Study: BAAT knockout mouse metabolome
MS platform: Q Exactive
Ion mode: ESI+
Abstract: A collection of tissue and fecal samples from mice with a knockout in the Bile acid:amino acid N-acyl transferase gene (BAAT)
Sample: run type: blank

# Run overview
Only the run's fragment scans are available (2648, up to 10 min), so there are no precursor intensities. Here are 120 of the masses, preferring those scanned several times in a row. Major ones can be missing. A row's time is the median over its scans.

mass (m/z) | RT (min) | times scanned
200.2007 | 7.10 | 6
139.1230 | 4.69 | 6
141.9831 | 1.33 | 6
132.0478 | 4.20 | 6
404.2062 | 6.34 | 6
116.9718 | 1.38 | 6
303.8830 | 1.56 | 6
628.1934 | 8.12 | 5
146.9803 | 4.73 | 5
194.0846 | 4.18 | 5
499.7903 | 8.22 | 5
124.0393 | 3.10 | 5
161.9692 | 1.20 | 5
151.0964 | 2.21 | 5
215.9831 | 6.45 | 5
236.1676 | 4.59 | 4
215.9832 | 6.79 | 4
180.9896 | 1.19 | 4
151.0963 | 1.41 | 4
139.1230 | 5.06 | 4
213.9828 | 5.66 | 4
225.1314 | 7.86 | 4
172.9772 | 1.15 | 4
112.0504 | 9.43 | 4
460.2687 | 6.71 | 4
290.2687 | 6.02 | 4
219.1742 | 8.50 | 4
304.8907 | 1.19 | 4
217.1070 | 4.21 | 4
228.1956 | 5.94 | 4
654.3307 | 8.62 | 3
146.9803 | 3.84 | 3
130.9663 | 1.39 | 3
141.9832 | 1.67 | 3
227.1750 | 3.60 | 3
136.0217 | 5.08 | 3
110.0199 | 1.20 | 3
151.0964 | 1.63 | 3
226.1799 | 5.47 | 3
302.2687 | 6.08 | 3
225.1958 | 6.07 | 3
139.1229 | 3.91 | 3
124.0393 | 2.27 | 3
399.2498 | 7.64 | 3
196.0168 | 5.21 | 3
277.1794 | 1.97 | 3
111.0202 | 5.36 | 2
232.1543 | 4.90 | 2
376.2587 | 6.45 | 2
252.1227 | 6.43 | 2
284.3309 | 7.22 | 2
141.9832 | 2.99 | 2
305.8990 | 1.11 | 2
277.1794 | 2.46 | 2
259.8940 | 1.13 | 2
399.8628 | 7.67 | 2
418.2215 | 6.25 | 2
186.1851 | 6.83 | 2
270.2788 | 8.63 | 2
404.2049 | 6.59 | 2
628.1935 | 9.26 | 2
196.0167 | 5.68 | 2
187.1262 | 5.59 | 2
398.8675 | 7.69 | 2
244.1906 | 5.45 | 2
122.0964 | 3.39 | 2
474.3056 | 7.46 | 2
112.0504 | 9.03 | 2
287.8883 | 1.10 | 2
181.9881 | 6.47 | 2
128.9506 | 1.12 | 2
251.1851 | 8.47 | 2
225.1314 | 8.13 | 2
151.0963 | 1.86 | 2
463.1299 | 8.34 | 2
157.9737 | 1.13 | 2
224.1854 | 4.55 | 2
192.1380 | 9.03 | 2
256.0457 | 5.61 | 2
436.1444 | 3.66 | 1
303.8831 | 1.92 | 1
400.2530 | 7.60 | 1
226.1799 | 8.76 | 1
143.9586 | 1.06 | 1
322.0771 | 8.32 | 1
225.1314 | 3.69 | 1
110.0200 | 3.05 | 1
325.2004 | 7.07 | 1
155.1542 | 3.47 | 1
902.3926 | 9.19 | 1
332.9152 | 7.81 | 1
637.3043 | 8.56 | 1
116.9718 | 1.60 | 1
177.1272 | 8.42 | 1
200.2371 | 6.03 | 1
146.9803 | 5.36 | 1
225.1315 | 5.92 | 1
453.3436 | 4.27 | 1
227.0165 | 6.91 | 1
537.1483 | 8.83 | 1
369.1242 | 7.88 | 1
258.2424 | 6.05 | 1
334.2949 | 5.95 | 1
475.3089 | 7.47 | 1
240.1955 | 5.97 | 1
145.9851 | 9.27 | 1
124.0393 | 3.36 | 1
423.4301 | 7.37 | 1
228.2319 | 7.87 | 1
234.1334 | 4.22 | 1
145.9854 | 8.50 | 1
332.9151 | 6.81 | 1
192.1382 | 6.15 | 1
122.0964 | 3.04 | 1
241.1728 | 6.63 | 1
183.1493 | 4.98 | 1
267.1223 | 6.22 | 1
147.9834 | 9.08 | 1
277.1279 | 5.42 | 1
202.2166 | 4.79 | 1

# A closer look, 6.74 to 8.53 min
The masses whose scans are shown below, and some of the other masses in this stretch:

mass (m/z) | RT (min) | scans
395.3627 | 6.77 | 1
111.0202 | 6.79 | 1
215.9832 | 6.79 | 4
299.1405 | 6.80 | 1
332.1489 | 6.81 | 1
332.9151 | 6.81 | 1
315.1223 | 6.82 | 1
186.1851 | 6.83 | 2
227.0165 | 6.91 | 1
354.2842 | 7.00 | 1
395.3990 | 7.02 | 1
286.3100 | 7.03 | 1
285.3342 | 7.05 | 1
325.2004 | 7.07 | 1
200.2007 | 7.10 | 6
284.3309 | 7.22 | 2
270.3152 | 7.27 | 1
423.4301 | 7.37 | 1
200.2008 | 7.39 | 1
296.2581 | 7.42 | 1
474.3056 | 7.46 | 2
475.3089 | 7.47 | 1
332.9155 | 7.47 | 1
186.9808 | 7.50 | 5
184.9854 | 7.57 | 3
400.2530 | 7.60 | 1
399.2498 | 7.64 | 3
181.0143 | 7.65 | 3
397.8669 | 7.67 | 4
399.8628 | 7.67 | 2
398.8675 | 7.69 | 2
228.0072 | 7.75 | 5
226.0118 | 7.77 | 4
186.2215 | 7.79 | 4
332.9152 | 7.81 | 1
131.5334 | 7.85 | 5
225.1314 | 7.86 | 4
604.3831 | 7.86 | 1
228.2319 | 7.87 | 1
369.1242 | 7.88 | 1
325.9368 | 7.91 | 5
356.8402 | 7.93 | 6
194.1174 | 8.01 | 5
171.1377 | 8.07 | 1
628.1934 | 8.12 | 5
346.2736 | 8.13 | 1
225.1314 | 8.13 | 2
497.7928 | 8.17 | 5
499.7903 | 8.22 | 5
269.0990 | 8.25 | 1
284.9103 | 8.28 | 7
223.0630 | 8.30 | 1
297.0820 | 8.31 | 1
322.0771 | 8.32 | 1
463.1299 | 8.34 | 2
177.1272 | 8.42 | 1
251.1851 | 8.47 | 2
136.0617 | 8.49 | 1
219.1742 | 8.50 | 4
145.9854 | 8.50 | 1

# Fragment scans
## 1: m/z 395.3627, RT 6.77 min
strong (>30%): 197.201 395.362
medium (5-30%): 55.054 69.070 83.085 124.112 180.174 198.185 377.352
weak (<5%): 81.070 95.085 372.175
Best ion formula, uncertain: C24H47N2O2+. Estimated probability 0.78.
Assigned peaks: m/z 395.362 C24H47N2O2+ precursor | m/z 377.352 C24H45N2O+ loss of H2O | m/z 198.185 C12H24NO+ | m/z 197.201 C12H25N2+ | m/z 180.174 C12H22N+ | m/z 124.112 C8H14N+ | m/z 95.085 C7H11+ | m/z 83.085 C6H11+ | m/z 81.070 C6H9+ | m/z 69.070 C5H9+ | m/z 55.054 C4H7+

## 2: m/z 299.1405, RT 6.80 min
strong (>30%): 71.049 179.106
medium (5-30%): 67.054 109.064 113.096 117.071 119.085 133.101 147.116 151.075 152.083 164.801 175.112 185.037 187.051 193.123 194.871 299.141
Candidate ion formulas, none certain: C15H24O4P+, score 0.51. If right, neutral C15H23O4P, [M+H]+. If C15H24O4P+: assigned product ions: 187.051 C8H12O3P+, 175.112 C12H15O+, 147.116 C11H15+, 133.101 C10H13+, 119.085 C9H11+, 117.071 C9H9+, 113.096 C7H13O+, 109.064 C7H9O+, 71.049 C4H7O+, 67.054 C5H7+. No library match.

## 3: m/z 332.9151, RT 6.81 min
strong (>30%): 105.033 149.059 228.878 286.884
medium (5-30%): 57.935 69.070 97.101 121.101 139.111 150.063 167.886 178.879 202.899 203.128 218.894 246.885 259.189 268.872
Likely inorganic or metal-containing ion. This scan alone may not settle the call. Estimated probability 0.78.

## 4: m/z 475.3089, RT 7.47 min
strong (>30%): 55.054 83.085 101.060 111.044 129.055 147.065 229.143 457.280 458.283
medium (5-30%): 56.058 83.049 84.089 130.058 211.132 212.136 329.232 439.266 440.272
C24H44NO8+; most likely C24H40O8 as [M+NH4]+. No structure assigned. What was isolated is the M+1 isotope of that ion. Estimated probability 0.89.

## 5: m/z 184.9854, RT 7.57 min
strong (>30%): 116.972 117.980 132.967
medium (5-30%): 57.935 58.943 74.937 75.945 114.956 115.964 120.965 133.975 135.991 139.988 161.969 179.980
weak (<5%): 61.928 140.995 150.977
Likely inorganic or metal-containing ion. Estimated probability 0.80.

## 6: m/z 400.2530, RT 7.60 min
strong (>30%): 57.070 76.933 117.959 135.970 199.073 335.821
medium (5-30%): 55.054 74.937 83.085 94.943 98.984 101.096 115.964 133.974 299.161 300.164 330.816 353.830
Best ion formula, uncertain: C18H40O7P+. What was isolated is the M+1 isotope of that ion.

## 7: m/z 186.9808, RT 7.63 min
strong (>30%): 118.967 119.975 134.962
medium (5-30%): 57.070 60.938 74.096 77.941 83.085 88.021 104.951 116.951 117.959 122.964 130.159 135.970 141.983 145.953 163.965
Likely inorganic or metal-containing ion. Estimated probability 0.80.

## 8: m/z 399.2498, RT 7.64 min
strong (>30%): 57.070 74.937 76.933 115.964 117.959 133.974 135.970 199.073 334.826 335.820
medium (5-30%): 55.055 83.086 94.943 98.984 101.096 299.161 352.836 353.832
Composition C18H40O7P+; not identified further. Some main peaks are unassigned, so the spectrum may be mixed.

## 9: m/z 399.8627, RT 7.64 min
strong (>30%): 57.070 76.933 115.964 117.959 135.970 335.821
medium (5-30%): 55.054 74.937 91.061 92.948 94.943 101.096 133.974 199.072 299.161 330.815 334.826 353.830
Likely inorganic or metal-containing ion. Estimated probability 0.80.

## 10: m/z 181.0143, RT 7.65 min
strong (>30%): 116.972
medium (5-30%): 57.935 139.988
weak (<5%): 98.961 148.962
Likely inorganic or metal-containing ion. Estimated probability 0.80.

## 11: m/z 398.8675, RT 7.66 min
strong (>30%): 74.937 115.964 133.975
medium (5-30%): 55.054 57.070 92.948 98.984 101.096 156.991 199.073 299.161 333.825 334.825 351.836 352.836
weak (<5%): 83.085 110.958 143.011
Likely inorganic or metal-containing ion. Estimated probability 0.80.

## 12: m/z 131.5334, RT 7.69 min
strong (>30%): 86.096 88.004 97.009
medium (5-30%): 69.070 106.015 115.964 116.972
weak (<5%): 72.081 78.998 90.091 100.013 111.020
Formula: undetermined. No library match.

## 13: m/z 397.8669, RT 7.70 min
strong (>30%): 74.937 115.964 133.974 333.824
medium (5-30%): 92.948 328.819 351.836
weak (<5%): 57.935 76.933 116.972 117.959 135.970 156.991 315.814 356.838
Likely inorganic or metal-containing ion. Estimated probability 0.80.

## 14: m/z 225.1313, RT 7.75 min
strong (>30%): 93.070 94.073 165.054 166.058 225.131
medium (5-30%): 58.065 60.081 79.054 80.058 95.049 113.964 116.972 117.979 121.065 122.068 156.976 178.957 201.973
Neutral losses: C3H9N to 166.058. By mass alone: 121.065 C8H9O+, 95.049 C6H7O+, 93.070 C7H9+, 79.054 C6H7+, 60.081 C3H10N+, 58.065 C3H8N+. Formula: undetermined. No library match.

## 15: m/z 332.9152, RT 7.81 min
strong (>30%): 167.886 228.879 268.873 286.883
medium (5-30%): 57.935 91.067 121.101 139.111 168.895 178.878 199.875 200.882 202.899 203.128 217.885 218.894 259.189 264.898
Likely inorganic or metal-containing ion. Estimated probability 0.80.

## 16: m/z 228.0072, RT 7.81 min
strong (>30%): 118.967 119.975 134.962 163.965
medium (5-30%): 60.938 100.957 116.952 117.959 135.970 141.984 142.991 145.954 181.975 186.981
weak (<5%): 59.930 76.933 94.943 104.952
Likely inorganic or metal-containing ion. Estimated probability 0.80.

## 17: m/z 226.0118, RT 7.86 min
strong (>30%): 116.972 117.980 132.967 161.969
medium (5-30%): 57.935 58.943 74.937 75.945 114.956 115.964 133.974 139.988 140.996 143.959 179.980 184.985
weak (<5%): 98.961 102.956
Likely inorganic or metal-containing ion. Estimated probability 0.80.

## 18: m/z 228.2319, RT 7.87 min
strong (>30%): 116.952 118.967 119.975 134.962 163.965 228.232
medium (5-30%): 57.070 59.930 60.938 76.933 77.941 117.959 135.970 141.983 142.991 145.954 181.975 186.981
Likely inorganic or metal-containing ion. Estimated probability 0.80.

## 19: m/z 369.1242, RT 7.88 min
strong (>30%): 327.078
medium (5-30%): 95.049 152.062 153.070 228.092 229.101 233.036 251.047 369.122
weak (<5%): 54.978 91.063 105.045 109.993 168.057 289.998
Tentatively diphenyl (4-propan-2-ylphenyl) phosphate, CC(C)c1ccc(OP(=O)(Oc2ccccc2)Oc2ccccc2)cc1 or a related isomer (C21H21O4P, [M+H]+). Estimated probability 0.51. Class: Organic phosphoric acids and derivatives.
Assigned peaks: m/z 369.122 C21H22O4P+ precursor | m/z 327.078 C18H16O4P+ loss of C3H6 | m/z 251.047 C12H12O4P+ | m/z 233.036 C12H10O3P+ | m/z 229.101 C18H13+ | m/z 153.070 C12H9+ | m/z 152.062 C12H8+• | m/z 95.049 C6H7O+

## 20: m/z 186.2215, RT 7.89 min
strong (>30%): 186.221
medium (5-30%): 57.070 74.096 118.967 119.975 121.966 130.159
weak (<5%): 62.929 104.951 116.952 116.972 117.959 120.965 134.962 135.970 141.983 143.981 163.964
Composition C12H28N+; not identified further.

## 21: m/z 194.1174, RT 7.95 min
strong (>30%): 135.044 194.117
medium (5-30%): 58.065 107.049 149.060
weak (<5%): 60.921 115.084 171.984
[M]+ of C11H16NO2; best candidate, uncertain: (4-carboxyphenyl)methyl-trimethylazanium, C[N+](C)(C)Cc1ccc(C(=O)O)cc1. Estimated probability 0.57.
Assigned peaks: m/z 194.117 C11H16NO2+ precursor | m/z 149.060 C9H9O2+ loss of C2H7N | m/z 135.044 C8H7O2+ loss of C3H9N | m/z 107.049 C7H7O+ loss of C4H9NO | m/z 58.065 C3H8N+
Possible structures for C11H16NO2 [M]+ (probability): (4-carboxyphenyl)methyl-trimethylazanium, C[N+](C)(C)Cc1ccc(C(=O)O)cc1, p=57% | (3-carboxyphenyl)methyl-trimethylazanium, C[N+](C)(C)Cc1cccc(C(=O)O)c1, p=6% | something else, p=37%

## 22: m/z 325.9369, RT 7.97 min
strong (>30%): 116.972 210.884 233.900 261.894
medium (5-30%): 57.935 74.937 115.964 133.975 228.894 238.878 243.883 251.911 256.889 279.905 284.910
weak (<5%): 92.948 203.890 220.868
Likely inorganic or metal-containing ion. Estimated probability 0.80.

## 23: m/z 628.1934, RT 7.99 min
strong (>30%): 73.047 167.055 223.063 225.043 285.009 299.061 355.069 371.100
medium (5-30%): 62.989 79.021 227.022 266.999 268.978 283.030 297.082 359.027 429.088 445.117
Likely siloxane background ion. Estimated probability 0.95.

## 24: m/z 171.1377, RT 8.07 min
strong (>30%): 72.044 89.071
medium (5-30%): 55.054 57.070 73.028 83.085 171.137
C10H19O2+; most likely C10H18O2 as [M+H]+. No structure assigned. Some main peaks are unassigned, so the spectrum may be mixed.

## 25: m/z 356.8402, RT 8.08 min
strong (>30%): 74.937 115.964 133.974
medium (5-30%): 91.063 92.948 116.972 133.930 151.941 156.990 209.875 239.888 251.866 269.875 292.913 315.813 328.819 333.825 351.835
Likely inorganic or metal-containing ion. Estimated probability 0.80.

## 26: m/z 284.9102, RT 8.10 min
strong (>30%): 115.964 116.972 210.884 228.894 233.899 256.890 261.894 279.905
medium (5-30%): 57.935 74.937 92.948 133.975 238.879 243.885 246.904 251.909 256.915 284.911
Likely inorganic or metal-containing ion. Estimated probability 0.80.

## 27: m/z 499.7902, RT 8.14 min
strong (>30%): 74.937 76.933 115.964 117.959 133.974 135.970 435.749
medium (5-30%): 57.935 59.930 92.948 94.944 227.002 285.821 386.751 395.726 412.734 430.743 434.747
Likely inorganic or metal-containing ion. Estimated probability 0.80.

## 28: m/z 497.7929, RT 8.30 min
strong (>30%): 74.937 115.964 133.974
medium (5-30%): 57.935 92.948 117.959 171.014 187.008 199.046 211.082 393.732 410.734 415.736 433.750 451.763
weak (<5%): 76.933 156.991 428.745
Likely inorganic or metal-containing ion. Estimated probability 0.80.

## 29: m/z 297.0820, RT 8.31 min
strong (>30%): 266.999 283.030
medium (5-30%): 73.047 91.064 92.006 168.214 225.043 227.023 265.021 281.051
Reads as iron adduct ion (FeC10H25O4S+). Estimated probability 0.68.

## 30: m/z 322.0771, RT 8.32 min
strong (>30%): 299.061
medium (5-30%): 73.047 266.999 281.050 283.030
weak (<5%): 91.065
Likely siloxane background ion. Estimated probability 0.95.

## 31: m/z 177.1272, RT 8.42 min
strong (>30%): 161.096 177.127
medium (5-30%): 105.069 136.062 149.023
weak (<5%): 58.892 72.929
C12H17O+; most likely C12H16O as [M+H]+. No structure assigned. Estimated probability 0.97.
Assigned peaks: m/z 177.127 C12H17O+ precursor | m/z 161.096 C11H13O+ loss of CH4 | m/z 105.069 C8H9+ loss of C4H8O
Possible structures for C12H16O [M+H]+ (probability): CC(C)c1ccc(CCC=O)cc1, p=17% | 1-methoxy-2-(3-methylbut-1-en-2-yl)benzene, C=C(c1ccccc1OC)C(C)C, p=5% | 2-tert-butyl-5,6-dihydro-1-benzofuran, CC(C)(C)c1cc2c(o1)=CCCC=2, p=5% | something else, p=73%

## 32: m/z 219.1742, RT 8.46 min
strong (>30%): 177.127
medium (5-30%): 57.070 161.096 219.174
Composition C15H23O+; not identified further. Estimated probability 1.00.
Assigned peaks: m/z 219.174 C15H23O+ precursor | m/z 177.127 C12H17O+ loss of C3H6 | m/z 161.096 C11H13O+ loss of C4H10 | m/z 57.070 C4H9+

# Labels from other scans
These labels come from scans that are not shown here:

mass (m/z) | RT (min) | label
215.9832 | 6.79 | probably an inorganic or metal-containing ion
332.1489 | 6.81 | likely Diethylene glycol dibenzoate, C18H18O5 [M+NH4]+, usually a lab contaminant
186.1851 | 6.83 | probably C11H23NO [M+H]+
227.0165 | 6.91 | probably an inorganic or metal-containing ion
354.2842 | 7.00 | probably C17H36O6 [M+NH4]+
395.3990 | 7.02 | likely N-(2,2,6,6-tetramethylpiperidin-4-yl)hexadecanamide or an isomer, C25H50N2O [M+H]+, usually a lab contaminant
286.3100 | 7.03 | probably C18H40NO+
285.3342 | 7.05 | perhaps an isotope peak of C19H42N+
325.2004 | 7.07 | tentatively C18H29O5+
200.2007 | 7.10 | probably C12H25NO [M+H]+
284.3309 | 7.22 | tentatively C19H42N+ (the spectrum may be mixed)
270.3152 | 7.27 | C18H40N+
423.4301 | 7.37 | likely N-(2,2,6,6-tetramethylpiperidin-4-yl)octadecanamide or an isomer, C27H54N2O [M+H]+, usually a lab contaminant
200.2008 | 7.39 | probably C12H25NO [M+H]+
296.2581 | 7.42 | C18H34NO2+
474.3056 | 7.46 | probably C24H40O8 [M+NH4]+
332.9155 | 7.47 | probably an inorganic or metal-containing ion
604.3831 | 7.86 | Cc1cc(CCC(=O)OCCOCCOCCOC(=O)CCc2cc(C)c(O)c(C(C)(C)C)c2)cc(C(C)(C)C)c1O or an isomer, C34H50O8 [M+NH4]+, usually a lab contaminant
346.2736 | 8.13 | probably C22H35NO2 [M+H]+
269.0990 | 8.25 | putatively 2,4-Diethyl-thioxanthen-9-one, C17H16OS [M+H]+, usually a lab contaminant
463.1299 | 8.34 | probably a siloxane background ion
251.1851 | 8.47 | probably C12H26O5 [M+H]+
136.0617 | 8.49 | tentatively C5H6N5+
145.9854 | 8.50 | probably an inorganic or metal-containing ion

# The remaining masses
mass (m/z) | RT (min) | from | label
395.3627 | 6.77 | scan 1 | tentatively C24H47N2O2+
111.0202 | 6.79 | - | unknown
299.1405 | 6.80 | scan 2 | unknown
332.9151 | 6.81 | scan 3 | probably an inorganic or metal-containing ion
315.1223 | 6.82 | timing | probably [M+H]+ of the molecule that gives 332.1489 (likely Diethylene glycol dibenzoate), usually a lab contaminant
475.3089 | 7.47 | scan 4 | perhaps an isotope peak of C24H44NO8+
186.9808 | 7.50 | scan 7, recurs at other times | probably an inorganic or metal-containing ion (perhaps background, or a peak's tail)
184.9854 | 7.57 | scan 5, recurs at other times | probably an inorganic or metal-containing ion (perhaps background, or a peak's tail)
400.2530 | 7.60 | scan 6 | perhaps an isotope peak of C18H40O7P+
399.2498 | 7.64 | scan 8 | probably C18H40O7P+ (the spectrum may be mixed)
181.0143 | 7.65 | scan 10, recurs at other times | probably an inorganic or metal-containing ion (perhaps background, or a peak's tail)
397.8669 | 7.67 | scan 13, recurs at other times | probably an inorganic or metal-containing ion (perhaps background, or a peak's tail)
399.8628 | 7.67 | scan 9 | probably an inorganic or metal-containing ion
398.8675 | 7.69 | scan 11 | probably an inorganic or metal-containing ion
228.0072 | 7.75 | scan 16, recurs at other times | probably an inorganic or metal-containing ion (perhaps background, or a peak's tail)
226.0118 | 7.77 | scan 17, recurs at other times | probably an inorganic or metal-containing ion (perhaps background, or a peak's tail)
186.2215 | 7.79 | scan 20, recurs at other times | probably C12H28N+ (perhaps background, or a peak's tail)
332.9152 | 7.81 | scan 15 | probably an inorganic or metal-containing ion
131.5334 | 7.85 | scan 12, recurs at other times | unknown (perhaps background, or a peak's tail)
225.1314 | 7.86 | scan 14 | unknown
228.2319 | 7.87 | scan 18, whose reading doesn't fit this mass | unknown
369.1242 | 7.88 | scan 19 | tentatively diphenyl (4-propan-2-ylphenyl) phosphate or an isomer, C21H21O4P [M+H]+, usually a lab contaminant
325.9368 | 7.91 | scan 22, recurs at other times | probably an inorganic or metal-containing ion (perhaps background, or a peak's tail)
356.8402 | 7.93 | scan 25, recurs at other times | probably an inorganic or metal-containing ion (perhaps background, or a peak's tail)
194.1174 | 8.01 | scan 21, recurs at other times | tentatively (4-carboxyphenyl)methyl-trimethylazanium, C11H16NO2 [M]+, usually a lab contaminant (perhaps background, or a peak's tail)
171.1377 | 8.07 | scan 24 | probably C10H18O2 [M+H]+ (the spectrum may be mixed)
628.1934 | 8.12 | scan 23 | probably a siloxane background ion
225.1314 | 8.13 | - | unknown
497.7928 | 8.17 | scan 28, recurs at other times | probably an inorganic or metal-containing ion (perhaps background, or a peak's tail)
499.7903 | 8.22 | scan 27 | probably an inorganic or metal-containing ion
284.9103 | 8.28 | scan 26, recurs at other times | probably an inorganic or metal-containing ion (perhaps background, or a peak's tail)
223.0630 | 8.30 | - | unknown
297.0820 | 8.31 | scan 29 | probably an iron adduct ion
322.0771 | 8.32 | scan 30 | probably a siloxane background ion
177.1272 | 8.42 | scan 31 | probably C12H16O [M+H]+
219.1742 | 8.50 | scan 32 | C15H23O+

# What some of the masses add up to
- At 6.81 min, 2 masses probably come from one molecule, likely Diethylene glycol dibenzoate (C18H18O5), usually a lab contaminant: 332.1489 [M+NH4]+ and 315.1223 [M+H]+.